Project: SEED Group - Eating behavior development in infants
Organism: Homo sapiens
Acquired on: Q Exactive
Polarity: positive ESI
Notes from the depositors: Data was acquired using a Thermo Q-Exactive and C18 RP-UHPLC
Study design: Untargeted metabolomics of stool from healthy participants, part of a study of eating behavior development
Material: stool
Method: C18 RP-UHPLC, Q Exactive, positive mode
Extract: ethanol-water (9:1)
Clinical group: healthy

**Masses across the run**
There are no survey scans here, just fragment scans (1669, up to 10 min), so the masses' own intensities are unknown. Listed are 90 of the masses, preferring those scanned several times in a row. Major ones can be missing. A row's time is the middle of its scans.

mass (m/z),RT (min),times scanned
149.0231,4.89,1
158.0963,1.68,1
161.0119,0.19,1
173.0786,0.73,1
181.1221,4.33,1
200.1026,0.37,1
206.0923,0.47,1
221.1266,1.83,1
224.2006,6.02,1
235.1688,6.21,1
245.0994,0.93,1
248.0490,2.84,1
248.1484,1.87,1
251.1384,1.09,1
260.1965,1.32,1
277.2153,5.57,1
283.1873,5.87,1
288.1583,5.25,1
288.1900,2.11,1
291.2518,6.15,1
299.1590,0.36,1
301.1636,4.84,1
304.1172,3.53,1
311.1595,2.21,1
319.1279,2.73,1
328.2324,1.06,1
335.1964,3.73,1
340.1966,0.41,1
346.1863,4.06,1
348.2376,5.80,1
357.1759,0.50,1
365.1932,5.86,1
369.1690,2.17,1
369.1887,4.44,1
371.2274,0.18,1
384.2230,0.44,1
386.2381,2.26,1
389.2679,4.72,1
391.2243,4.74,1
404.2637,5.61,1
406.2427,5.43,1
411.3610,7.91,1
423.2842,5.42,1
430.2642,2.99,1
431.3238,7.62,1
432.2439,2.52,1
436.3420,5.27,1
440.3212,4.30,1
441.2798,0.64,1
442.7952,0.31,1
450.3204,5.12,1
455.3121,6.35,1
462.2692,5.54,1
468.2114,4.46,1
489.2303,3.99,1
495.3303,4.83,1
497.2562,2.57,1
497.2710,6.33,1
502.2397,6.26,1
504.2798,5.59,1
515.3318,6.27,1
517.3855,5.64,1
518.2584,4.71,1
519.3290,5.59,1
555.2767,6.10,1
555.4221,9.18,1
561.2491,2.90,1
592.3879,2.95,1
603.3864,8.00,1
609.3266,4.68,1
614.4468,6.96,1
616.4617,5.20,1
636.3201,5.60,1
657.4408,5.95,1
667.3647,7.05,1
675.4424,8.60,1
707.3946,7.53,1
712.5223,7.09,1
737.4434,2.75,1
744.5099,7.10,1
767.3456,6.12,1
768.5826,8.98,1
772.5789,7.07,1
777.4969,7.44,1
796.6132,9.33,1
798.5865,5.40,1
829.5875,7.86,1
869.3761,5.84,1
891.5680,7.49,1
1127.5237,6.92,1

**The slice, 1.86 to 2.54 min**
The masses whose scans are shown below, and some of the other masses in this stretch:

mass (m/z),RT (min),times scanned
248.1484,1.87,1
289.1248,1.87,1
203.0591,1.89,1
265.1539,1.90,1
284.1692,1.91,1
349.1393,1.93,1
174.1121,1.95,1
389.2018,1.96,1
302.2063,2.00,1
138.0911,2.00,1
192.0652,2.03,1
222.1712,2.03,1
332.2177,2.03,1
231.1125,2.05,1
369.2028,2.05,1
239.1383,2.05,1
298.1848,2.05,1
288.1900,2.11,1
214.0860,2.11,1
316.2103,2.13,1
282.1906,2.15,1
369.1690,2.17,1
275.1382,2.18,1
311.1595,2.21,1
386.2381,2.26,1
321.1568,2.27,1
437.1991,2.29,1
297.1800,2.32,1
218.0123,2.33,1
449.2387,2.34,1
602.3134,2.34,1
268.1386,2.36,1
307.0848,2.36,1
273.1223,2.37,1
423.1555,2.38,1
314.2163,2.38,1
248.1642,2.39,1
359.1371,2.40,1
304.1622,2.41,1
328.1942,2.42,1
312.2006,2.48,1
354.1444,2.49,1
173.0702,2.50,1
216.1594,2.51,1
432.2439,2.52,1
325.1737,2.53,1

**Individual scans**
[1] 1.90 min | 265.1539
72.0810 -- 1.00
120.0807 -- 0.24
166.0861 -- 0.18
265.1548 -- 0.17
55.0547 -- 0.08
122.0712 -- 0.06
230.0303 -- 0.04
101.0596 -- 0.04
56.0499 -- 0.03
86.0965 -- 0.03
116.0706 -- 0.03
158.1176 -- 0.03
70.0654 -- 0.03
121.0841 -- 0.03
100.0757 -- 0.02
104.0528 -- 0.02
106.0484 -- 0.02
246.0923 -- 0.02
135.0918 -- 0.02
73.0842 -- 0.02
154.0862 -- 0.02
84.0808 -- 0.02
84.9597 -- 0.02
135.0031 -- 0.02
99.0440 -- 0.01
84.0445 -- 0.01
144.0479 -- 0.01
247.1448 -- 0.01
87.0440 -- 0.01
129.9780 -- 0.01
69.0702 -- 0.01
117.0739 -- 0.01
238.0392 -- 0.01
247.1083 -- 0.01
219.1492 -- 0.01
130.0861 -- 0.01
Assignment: Level 2: Valylphenylalanine | C14H20N2O3 | [M+H]+ | CC(C)C(N)C(=O)NC(Cc1ccccc1)C(=O)O.
Peak assignments: m/z 55.0547 C4H7+; m/z 56.0499 C3H6N+; m/z 70.0654 C4H8N+; m/z 72.0810 C4H10N+ valine immonium; m/z 84.0808 C5H10N+; m/z 86.0965 C5H12N+; m/z 100.0757 C5H10NO+ (*C(=O)C(N)C(C)C); m/z 116.0706 C5H10NO2+; m/z 120.0807 C8H10N+ phenylalanine immonium; m/z 166.0861 C9H12NO2+ (*NC(Cc1ccccc1)C(=O)O); m/z 265.1548 C14H21N2O3+ (precursor)

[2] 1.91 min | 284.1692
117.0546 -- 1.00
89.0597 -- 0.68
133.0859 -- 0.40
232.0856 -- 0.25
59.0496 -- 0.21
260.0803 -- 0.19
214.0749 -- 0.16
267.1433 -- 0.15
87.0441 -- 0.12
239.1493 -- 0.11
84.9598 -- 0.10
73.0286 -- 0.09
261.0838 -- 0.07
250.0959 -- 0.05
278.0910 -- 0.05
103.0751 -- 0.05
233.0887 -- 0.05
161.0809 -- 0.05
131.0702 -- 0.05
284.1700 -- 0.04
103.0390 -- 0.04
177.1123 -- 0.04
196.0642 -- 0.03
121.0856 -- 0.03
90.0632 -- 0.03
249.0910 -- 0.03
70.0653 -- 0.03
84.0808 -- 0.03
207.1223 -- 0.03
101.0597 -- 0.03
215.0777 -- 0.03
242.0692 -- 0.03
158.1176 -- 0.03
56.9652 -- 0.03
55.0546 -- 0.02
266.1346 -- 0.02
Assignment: Ion C11H26NO7+, likely [M+NH4]+ of C11H22O7; structure open.
Chance of each structure for C11H22O7 [M+NH4]+: O=COCCOCCOCCOCCOCCO (in silico): 13%; COC(=O)COCCOCCOCCOCCO: 6%; not listed: 81%
Peak assignments: m/z 59.0496 C3H7O+; m/z 73.0286 C3H5O2+; m/z 87.0441 C4H7O2+; m/z 89.0597 C4H9O2+; m/z 103.0751 C5H11O2+; m/z 117.0546 C5H9O3+; m/z 131.0702 C6H11O3+; m/z 239.1493 C10H23O6+ (CH3NO lost); m/z 267.1433 C11H23O7+ (NH3 lost); m/z 284.1700 C11H26NO7+ (precursor)

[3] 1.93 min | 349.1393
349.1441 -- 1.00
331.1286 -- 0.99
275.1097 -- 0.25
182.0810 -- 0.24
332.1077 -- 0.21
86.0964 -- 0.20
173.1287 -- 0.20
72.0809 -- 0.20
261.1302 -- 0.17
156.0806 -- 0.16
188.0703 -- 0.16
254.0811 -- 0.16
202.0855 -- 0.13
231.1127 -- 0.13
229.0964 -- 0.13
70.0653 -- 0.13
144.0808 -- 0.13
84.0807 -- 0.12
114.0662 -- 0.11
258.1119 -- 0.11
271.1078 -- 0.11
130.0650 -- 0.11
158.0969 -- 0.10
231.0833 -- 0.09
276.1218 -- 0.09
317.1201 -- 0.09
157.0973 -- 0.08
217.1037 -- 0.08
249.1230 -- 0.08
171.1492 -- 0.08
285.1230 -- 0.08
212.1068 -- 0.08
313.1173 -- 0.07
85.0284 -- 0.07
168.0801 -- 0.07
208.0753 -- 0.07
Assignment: Ion formula probably C17H21N2O6+.
Peak assignments: m/z 70.0653 C4H8N+; m/z 72.0809 C4H10N+; m/z 84.0807 C5H10N+; m/z 85.0284 C4H5O2+; m/z 86.0964 C5H12N+; m/z 130.0650 C9H8N+; m/z 144.0808 C10H10N+; m/z 156.0806 C11H10N+; m/z 157.0973 C7H13N2O2+; m/z 158.0969 C11H12N+; m/z 168.0801 C12H10N+; m/z 182.0810 C9H12NO3+; m/z 188.0703 C11H10NO2+; m/z 202.0855 C12H12NO2+; m/z 208.0753 C14H10NO+; m/z 212.1068 C14H14NO+; m/z 229.0964 C13H13N2O2+; m/z 231.1127 C13H15N2O2+; m/z 249.1230 C13H17N2O3+; m/z 254.0811 C15H12NO3+; m/z 258.1119 C15H16NO3+ (C2H5NO3 lost); m/z 271.1078 C15H15N2O3+ (C2H6O3 lost); m/z 276.1218 C15H18NO4+ (C2H3NO2 lost); m/z 285.1230 C16H17N2O3+ (CH2O2 + H2O lost); m/z 313.1173 C17H17N2O4+ (2 H2O lost); m/z 331.1286 C17H19N2O5+ (H2O lost)

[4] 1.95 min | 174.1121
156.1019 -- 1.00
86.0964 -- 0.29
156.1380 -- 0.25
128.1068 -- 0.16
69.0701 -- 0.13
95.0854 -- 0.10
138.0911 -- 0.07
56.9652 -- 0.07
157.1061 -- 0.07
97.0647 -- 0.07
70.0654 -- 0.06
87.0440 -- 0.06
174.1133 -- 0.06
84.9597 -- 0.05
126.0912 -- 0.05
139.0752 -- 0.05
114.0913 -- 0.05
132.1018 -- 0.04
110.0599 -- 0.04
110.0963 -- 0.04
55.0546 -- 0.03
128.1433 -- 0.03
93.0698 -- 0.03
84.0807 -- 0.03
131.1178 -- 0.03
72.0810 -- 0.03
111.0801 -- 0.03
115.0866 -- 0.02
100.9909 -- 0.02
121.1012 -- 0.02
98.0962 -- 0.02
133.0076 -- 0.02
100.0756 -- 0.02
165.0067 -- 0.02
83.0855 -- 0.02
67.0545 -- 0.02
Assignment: Ion C8H16NO3+, likely [M+H]+ of C8H15NO3; structure open.
Chance of each structure for C8H15NO3 [M+H]+: N-acetyl-l-leucine, CC(=O)NC(CC(C)C)C(=O)O: 8%; acetyl (2S,3S)-2-amino-3-methylpentanoate, CCC(C)C(N)C(=O)OC(C)=O: 4%; N-Acetyl-allo-isoleucine, CCC(C)C(NC(C)=O)C(=O)O: 4%; N-acetyl-d-norleucine, CCCCC(NC(C)=O)C(=O)O: 3%; not listed: 81%
Peak assignments: m/z 69.0701 C5H9+; m/z 70.0654 C4H8N+; m/z 86.0964 C5H12N+ (C3H4O3 lost); m/z 87.0440 C4H7O2+ (C4H9NO lost); m/z 95.0854 C7H11+ (CH5NO3 lost); m/z 97.0647 C6H9O+ (C2H7NO2 lost); m/z 114.0913 C6H12NO+ (C2H4O2 lost); m/z 126.0912 C7H12NO+ (CH4O2 lost); m/z 128.1068 C7H14NO+ (CH2O2 lost); m/z 138.0911 C8H12NO+ (2 H2O lost); m/z 139.0752 C8H11O2+ (H2O + NH3 lost); m/z 156.1019 C8H14NO2+ (H2O lost); m/z 174.1133 C8H16NO3+ (precursor)

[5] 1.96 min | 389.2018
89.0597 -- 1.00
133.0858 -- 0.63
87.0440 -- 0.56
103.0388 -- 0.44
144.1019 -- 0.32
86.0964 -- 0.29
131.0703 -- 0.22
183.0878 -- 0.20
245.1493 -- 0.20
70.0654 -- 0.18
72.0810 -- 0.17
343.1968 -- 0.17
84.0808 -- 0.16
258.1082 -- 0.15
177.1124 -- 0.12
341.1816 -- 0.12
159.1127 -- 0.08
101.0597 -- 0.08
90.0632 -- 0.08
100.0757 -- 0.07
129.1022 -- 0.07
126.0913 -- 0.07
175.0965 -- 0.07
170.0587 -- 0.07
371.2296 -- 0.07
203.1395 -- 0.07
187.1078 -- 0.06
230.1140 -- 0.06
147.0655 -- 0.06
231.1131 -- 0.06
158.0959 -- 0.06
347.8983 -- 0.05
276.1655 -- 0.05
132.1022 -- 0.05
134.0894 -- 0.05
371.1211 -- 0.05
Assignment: Neutral losses: CH2O2 to 343.1968. Fragments with one fitting formula: 158.0959 C11H12N+, 144.1019 C7H14NO2+, 132.1022 C6H14NO2+, 131.0703 C6H11O3+, 129.1022 C6H13N2O+, 126.0913 C7H12NO+, 103.0388 C4H7O3+, 101.0597 C5H9O2+, 89.0597 C4H9O2+, 87.0440 C4H7O2+, 86.0964 C5H12N+, 84.0808 C5H10N+, 72.0810 C4H10N+, 70.0654 C4H8N+. Tentative formulas, best first: C16H29N4O7+, score 0.37.

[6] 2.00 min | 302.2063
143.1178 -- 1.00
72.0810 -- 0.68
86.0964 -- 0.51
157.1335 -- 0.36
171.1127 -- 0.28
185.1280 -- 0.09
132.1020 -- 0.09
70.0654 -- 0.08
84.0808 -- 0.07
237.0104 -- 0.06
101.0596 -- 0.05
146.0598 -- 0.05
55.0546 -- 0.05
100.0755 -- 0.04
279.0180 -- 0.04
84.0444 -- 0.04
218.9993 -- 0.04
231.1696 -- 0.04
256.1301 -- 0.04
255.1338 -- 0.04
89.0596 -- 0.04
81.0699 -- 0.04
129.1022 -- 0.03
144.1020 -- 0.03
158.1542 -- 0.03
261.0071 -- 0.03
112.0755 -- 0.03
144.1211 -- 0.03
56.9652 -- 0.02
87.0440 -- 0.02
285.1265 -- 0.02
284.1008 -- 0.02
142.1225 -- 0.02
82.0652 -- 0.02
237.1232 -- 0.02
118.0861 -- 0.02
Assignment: Ion C14H28N3O4+, likely [M+H]+ of C14H27N3O4; structure open.
Chance of each structure for C14H27N3O4 [M+H]+: Ala-Val-Ile, CCC(C)C(NC(=O)C(NC(=O)C(C)N)C(C)C)C(=O)O: 17%; Ala-Val-Leu, CC(C)CC(NC(=O)C(NC(=O)C(C)N)C(C)C)C(=O)O: 12%; not listed: 71%
Peak assignments: m/z 55.0546 C4H7+; m/z 70.0654 C4H8N+; m/z 72.0810 C4H10N+; m/z 84.0444 C4H6NO+; m/z 84.0808 C5H10N+; m/z 86.0964 C5H12N+; m/z 100.0755 C5H10NO+; m/z 101.0596 C5H9O2+; m/z 132.1020 C6H14NO2+; m/z 143.1178 C7H15N2O+; m/z 146.0598 C9H8NO+; m/z 157.1335 C8H17N2O+; m/z 171.1127 C8H15N2O2+; m/z 185.1280 C9H17N2O2+

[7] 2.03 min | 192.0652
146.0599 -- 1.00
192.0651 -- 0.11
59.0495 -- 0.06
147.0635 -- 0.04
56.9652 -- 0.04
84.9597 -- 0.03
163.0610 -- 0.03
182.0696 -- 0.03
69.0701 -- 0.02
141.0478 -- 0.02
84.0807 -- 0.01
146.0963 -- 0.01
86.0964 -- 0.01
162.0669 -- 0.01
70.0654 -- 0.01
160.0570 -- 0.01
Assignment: Ion C10H10NO3+, likely [M+H]+ of C10H9NO3; structure open. Likely class: Indoles and derivatives.
Chance of each structure for C10H9NO3 [M+H]+: 5-hydroxyindole-3-acetic acid, O=C(O)Cc1c[nH]c2ccc(O)cc12: 16%; not listed: 84%
Peak assignments: m/z 146.0599 C9H8NO+ (CH2O2 lost); m/z 192.0651 C10H10NO3+ (precursor)

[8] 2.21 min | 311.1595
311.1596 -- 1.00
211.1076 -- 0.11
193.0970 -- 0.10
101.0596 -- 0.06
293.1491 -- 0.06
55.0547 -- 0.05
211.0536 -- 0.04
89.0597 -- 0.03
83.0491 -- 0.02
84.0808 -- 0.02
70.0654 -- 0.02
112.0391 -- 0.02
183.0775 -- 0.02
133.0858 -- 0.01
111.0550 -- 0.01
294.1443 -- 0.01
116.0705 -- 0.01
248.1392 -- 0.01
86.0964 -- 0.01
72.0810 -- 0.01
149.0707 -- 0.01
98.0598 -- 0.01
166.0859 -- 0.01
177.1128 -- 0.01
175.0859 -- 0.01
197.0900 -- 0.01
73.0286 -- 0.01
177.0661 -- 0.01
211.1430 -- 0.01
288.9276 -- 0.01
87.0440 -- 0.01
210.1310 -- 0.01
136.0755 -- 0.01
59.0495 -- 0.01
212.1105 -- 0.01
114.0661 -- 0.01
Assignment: Ion formula probably C15H23N2O5+.
Chance of each structure for C15H22N2O5 [M+H]+: 5-[[3-(4-carboxybutoxy)-2-pyridinyl]amino]pentanoic acid, O=C(O)CCCCNc1ncccc1OCCCCC(=O)O: 31%; O=C(O)CCCCN(CCCCC(=O)O)c1ncccc1O (in silico): 3%; not listed: 66%
Peak assignments: m/z 55.0547 C4H7+; m/z 59.0495 C3H7O+; m/z 70.0654 C4H8N+; m/z 72.0810 C4H10N+; m/z 73.0286 C3H5O2+; m/z 83.0491 C5H7O+; m/z 84.0808 C5H10N+; m/z 86.0964 C5H12N+; m/z 87.0440 C4H7O2+; m/z 89.0597 C4H9O2+; m/z 98.0598 C5H8NO+; m/z 101.0596 C5H9O2+; m/z 111.0550 C5H7N2O+; m/z 112.0391 C5H6NO2+; m/z 116.0705 C5H10NO2+; m/z 136.0755 C8H10NO+; m/z 149.0707 C8H9N2O+; m/z 166.0859 C9H12NO2+; m/z 175.0859 C10H11N2O+; m/z 177.0661 C9H9N2O2+; m/z 177.1128 C8H17O4+; m/z 193.0970 C10H13N2O2+; m/z 211.1076 C10H15N2O3+; m/z 211.1430 C11H19N2O2+; m/z 293.1491 C15H21N2O4+ (H2O lost); m/z 311.1596 C15H23N2O5+ (precursor)

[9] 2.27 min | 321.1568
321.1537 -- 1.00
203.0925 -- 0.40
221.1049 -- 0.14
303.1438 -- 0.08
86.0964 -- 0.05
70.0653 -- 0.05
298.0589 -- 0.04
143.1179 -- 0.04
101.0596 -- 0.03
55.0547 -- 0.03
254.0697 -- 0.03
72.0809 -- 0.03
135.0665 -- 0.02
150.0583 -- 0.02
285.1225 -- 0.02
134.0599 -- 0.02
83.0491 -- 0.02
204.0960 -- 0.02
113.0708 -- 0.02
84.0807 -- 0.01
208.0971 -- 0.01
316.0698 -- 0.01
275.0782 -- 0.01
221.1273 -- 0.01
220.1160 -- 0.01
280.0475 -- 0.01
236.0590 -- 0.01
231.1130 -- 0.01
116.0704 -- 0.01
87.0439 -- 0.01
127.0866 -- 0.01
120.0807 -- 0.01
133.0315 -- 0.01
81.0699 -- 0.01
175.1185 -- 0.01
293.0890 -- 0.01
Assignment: Fragments with one fitting formula: 143.1179 C7H15N2O+, 86.0964 C5H12N+, 72.0809 C4H10N+, 70.0653 C4H8N+, 55.0547 C4H7+. Tentative formulas, best first: C15H21N4O4+, score 0.29.

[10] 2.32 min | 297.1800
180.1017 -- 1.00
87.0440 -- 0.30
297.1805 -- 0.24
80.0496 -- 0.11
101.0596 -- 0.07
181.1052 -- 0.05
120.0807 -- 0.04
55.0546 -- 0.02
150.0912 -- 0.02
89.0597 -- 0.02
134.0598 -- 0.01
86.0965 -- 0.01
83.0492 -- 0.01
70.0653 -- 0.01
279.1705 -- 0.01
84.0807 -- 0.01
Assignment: The ion is C15H25N2O4+.
Peak assignments: m/z 80.0496 C5H6N+; m/z 87.0440 C4H7O2+; m/z 101.0596 C5H9O2+; m/z 120.0807 C8H10N+; m/z 180.1017 C10H14NO2+; m/z 297.1805 C15H25N2O4+ (precursor)

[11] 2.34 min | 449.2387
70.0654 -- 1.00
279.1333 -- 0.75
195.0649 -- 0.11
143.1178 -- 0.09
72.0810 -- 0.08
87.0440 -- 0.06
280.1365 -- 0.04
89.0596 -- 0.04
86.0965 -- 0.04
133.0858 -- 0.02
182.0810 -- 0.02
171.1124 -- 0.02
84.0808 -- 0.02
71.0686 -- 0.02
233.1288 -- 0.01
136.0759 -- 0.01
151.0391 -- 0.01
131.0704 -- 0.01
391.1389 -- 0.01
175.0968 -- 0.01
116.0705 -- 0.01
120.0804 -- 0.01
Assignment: Ion C22H33N4O6+, likely [M+H]+ of C22H32N4O6; structure open.
Chance of each structure for C22H32N4O6 [M+H]+: CCC(C)C(NC(=O)CN)C(=O)N1CCCC1C(=O)NC(Cc1ccc(O)cc1)C(=O)O (in silico): 9%; CC(C)CC(NC(=O)CN)C(=O)N1CCCC1C(=O)NC(Cc1ccc(O)cc1)C(=O)O (in silico): 3%; not listed: 88%
Peak assignments: m/z 70.0654 C4H8N+; m/z 72.0810 C4H10N+; m/z 87.0440 C4H7O2+; m/z 143.1178 C7H15N2O+; m/z 195.0649 C10H11O4+; m/z 279.1333 C14H19N2O4+

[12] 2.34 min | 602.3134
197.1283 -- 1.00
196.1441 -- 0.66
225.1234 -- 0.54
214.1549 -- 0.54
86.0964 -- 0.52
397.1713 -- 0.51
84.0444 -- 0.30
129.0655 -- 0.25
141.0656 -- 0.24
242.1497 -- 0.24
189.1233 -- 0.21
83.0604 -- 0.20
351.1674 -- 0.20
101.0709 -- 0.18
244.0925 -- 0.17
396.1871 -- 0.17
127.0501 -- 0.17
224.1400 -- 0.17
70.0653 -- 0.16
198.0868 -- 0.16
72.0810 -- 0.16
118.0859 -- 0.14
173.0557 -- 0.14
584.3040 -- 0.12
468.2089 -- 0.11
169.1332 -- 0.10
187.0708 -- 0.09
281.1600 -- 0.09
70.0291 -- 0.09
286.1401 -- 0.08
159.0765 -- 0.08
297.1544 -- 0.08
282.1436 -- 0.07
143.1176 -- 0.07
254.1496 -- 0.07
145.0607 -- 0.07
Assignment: Ion C25H44N7O10+, likely [M+H]+ of C25H43N7O10; structure open.
Peak assignments: m/z 70.0291 C3H4NO+; m/z 70.0653 C4H8N+; m/z 72.0810 C4H10N+; m/z 83.0604 C4H7N2+; m/z 84.0444 C4H6NO+; m/z 86.0964 C5H12N+; m/z 101.0709 C4H9N2O+; m/z 118.0859 C5H12NO2+; m/z 127.0501 C5H7N2O2+; m/z 129.0655 C5H9N2O2+; m/z 141.0656 C6H9N2O2+; m/z 143.1176 C7H15N2O+; m/z 145.0607 C5H9N2O3+; m/z 159.0765 C6H11N2O3+; m/z 169.1332 C9H17N2O+; m/z 173.0557 C6H9N2O4+; m/z 187.0708 C7H11N2O4+; m/z 189.1233 C8H17N2O3+; m/z 196.1441 C10H18N3O+; m/z 197.1283 C10H17N2O2+; m/z 198.0868 C8H12N3O3+; m/z 214.1549 C10H20N3O2+; m/z 224.1400 C11H18N3O2+; m/z 225.1234 C11H17N2O3+; m/z 242.1497 C11H20N3O3+; m/z 254.1496 C12H20N3O3+; m/z 282.1436 C13H20N3O4+; m/z 397.1713 C17H25N4O7+; m/z 468.2089 C20H30N5O8+; m/z 584.3040 C25H42N7O9+ (H2O lost)

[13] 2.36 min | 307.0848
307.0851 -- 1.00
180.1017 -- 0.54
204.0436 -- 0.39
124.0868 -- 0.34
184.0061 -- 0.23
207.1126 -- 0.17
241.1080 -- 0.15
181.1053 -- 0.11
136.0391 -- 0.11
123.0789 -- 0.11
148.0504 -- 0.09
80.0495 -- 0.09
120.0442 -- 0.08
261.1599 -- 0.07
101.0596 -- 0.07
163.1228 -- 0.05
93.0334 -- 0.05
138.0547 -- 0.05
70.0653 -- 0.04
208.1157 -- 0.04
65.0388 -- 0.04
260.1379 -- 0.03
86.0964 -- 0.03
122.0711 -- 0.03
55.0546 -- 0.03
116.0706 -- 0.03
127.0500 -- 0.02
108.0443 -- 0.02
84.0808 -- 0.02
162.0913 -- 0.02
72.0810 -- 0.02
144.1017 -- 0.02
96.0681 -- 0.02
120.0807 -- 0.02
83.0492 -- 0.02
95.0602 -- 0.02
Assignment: Ion C13H15N4O3S+, likely [M+H]+ of C13H14N4O3S; structure open.
Chance of each structure for C13H14N4O3S [M+H]+: Cc1cc(C)nc(NS(=O)(=O)c2ccc(NC=O)cc2)n1: 44%; formylsulfamethin, Cc1cc(NS(=O)(=O)c2ccc(NC=O)cc2)nc(C)n1: 17%; not listed: 39%
Peak assignments: m/z 55.0546 C4H7+; m/z 65.0388 C5H5+; m/z 70.0653 C4H8N+; m/z 80.0495 C5H6N+; m/z 84.0808 C5H10N+; m/z 93.0334 C6H5O+; m/z 101.0596 C5H9O2+; m/z 108.0443 C6H6NO+; m/z 116.0706 C5H10NO2+; m/z 120.0442 C7H6NO+; m/z 122.0711 C6H8N3+; m/z 123.0789 C6H9N3+•; m/z 124.0868 C6H10N3+; m/z 127.0500 C5H7N2O2+; m/z 136.0391 C7H6NO2+; m/z 138.0547 C7H8NO2+; m/z 148.0504 C7H6N3O+; m/z 163.1228 C10H15N2+; m/z 180.1017 C10H14NO2+; m/z 184.0061 C7H6NO3S+; m/z 204.0436 C6H10N3O3S+; m/z 207.1126 C11H15N2O2+ (C2N2OS lost); m/z 241.1080 C13H13N4O+ (H2O2S lost); m/z 307.0851 C13H15N4O3S+ (precursor)

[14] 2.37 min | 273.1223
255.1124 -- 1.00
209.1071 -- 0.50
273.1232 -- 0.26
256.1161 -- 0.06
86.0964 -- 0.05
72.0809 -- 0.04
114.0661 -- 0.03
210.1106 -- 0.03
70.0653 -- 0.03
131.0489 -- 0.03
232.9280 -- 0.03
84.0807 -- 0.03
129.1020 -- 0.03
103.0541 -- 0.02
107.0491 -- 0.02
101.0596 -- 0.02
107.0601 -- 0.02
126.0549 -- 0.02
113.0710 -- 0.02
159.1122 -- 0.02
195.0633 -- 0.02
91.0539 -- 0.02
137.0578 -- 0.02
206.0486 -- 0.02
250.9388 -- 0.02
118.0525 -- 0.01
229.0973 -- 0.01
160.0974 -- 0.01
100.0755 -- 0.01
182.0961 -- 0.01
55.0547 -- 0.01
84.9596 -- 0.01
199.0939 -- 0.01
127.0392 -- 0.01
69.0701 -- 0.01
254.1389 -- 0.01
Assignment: Ion C15H17N2O3+, likely [M+H]+ of C15H16N2O3; structure open. Likely class: Carboxylic acids and derivatives.
Peak assignments: m/z 72.0809 C4H10N+; m/z 86.0964 C5H12N+; m/z 209.1071 C14H13N2+ (CH2O2 + H2O lost); m/z 255.1124 C15H15N2O2+ (H2O lost); m/z 273.1232 C15H17N2O3+ (precursor)

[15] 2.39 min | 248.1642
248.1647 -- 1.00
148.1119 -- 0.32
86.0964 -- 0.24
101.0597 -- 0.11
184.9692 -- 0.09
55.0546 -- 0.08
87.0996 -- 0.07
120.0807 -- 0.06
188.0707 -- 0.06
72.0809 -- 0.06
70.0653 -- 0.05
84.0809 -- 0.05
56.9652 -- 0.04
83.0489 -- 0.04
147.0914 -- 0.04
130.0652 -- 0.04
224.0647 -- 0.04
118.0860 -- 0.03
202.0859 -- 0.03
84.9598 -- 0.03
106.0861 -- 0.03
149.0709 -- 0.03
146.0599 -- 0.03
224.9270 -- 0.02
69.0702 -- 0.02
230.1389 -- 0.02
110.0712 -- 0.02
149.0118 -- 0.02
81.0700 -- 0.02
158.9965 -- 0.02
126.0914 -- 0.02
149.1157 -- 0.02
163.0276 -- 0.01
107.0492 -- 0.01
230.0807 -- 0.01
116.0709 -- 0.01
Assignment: Ion formula probably C15H22NO2+.
Peak assignments: m/z 55.0546 C4H7+; m/z 69.0702 C5H9+; m/z 70.0653 C4H8N+; m/z 72.0809 C4H10N+; m/z 81.0700 C6H9+; m/z 83.0489 C5H7O+; m/z 84.0809 C5H10N+; m/z 86.0964 C5H12N+; m/z 101.0597 C5H9O2+; m/z 106.0861 C4H12NO2+; m/z 118.0860 C5H12NO2+; m/z 120.0807 C8H10N+; m/z 126.0914 C7H12NO+; m/z 130.0652 C9H8N+; m/z 146.0599 C9H8NO+; m/z 148.1119 C10H14N+; m/z 248.1647 C15H22NO2+ (precursor)

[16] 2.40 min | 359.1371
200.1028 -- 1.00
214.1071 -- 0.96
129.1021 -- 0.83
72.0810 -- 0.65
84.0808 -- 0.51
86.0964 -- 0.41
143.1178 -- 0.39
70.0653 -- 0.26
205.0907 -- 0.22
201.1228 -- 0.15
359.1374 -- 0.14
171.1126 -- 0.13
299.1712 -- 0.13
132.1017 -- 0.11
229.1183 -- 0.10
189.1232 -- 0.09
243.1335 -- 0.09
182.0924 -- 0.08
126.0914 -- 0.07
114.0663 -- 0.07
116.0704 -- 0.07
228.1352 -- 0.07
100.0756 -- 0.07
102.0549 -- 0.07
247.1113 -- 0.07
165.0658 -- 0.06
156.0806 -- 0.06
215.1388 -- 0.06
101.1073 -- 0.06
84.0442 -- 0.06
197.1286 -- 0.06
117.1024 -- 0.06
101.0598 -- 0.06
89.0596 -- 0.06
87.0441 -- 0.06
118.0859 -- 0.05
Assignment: Fragments with one fitting formula: 156.0806 C11H10N+, 126.0914 C7H12NO+, 118.0859 C5H12NO2+, 117.1024 C5H13N2O+, 116.0704 C5H10NO2+, 102.0549 C4H8NO2+, 101.1073 C5H13N2+, 101.0598 C5H9O2+, 89.0596 C4H9O2+, 87.0441 C4H7O2+, 86.0964 C5H12N+, 84.0808 C5H10N+, 84.0442 C4H6NO+, 72.0810 C4H10N+, 70.0653 C4H8N+. Tentative formulas, best first: C14H23N4O5S+, score 0.09.

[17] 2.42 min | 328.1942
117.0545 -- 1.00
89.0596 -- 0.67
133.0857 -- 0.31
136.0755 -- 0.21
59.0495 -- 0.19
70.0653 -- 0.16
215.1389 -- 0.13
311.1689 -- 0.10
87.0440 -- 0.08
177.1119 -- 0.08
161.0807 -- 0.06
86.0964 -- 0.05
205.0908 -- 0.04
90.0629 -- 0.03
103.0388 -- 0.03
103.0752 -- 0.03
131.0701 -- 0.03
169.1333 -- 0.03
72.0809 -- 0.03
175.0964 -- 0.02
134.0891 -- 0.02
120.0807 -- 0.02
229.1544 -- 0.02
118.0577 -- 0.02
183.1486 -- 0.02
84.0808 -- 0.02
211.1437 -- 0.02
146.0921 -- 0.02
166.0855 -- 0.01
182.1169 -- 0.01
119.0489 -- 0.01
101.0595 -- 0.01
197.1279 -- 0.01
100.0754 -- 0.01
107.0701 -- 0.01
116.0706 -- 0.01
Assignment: The ion is C13H30NO8+.
Peak assignments: m/z 59.0495 C3H7O+; m/z 87.0440 C4H7O2+; m/z 89.0596 C4H9O2+; m/z 117.0545 C5H9O3+; m/z 161.0807 C7H13O4+; m/z 177.1119 C8H17O4+; m/z 311.1689 C13H27O8+ (NH3 lost)

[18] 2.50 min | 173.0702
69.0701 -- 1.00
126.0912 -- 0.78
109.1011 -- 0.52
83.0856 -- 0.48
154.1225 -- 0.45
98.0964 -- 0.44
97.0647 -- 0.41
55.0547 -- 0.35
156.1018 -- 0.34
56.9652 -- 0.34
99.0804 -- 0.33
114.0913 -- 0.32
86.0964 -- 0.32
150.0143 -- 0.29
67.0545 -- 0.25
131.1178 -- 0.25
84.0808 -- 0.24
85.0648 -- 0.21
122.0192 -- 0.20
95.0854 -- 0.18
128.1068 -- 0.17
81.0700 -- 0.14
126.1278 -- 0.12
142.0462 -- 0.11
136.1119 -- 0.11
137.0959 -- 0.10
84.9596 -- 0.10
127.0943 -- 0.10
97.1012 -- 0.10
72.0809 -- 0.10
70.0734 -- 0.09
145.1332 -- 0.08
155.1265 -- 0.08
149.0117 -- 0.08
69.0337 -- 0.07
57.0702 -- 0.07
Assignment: Fragments with one fitting formula: 98.0964 C6H12N+, 95.0854 C7H11+, 81.0700 C6H9+, 69.0701 C5H9+, 69.0337 C4H5O+, 67.0545 C5H7+, 57.0702 C4H9+, 55.0547 C4H7+.

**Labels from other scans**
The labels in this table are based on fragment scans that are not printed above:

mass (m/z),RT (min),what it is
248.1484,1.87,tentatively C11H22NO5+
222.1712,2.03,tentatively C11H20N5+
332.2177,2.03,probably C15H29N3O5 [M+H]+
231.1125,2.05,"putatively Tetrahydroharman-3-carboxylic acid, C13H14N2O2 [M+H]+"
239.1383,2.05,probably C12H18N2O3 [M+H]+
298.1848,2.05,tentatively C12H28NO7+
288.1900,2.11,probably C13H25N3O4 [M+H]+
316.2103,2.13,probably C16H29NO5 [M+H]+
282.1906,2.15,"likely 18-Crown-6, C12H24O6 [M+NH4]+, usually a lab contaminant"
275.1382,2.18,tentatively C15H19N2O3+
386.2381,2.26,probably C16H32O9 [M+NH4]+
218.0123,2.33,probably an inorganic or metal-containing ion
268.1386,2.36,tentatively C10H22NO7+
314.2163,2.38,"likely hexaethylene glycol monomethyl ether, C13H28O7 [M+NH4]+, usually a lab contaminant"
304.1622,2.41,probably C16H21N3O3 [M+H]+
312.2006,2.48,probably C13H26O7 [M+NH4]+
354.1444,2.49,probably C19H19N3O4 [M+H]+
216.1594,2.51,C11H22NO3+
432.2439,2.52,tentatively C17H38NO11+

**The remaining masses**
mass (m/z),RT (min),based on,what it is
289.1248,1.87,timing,probably [M+Na]+ of the molecule that gives 284.1692 (C11H22O7)
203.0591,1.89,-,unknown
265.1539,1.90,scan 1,"putatively Valylphenylalanine, C14H20N2O3 [M+H]+"
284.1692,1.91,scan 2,probably C11H22O7 [M+NH4]+
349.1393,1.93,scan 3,tentatively C17H21N2O6+
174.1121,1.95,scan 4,probably C8H15NO3 [M+H]+
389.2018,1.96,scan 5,unknown
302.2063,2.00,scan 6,probably C14H27N3O4 [M+H]+
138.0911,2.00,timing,probably [M+H-2H2O]+ of the molecule that gives 174.1121 (C8H15NO3)
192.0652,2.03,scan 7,probably C10H9NO3 [M+H]+
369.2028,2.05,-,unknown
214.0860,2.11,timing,probably [M+H-NH3]+ of the molecule that gives 231.1125 (putatively Tetrahydroharman-3-carboxylic acid)
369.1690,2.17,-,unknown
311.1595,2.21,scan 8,tentatively C15H23N2O5+
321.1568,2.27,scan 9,unknown
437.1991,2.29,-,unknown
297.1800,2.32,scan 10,C15H25N2O4+
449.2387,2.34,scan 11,probably C22H32N4O6 [M+H]+
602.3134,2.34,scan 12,probably C25H43N7O10 [M+H]+
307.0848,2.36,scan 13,probably C13H14N4O3S [M+H]+
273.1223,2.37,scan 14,probably C15H16N2O3 [M+H]+
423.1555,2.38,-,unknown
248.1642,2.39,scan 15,tentatively C15H22NO2+
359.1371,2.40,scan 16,unknown
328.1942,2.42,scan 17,C13H30NO8+
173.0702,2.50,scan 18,unknown
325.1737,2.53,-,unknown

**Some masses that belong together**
- At 1.91 min, 2 masses probably come from one molecule, C11H22O7: 284.1692 [M+NH4]+ and 289.1248 [M+Na]+.
- At 1.95 min, 2 masses probably come from one molecule, C8H15NO3: 174.1121 [M+H]+ and 138.0911 [M+H-2H2O]+.
- At 2.05 min, 2 masses probably come from one molecule, putatively Tetrahydroharman-3-carboxylic acid (C13H14N2O2): 231.1125 [M+H]+ and 214.0860 [M+H-NH3]+.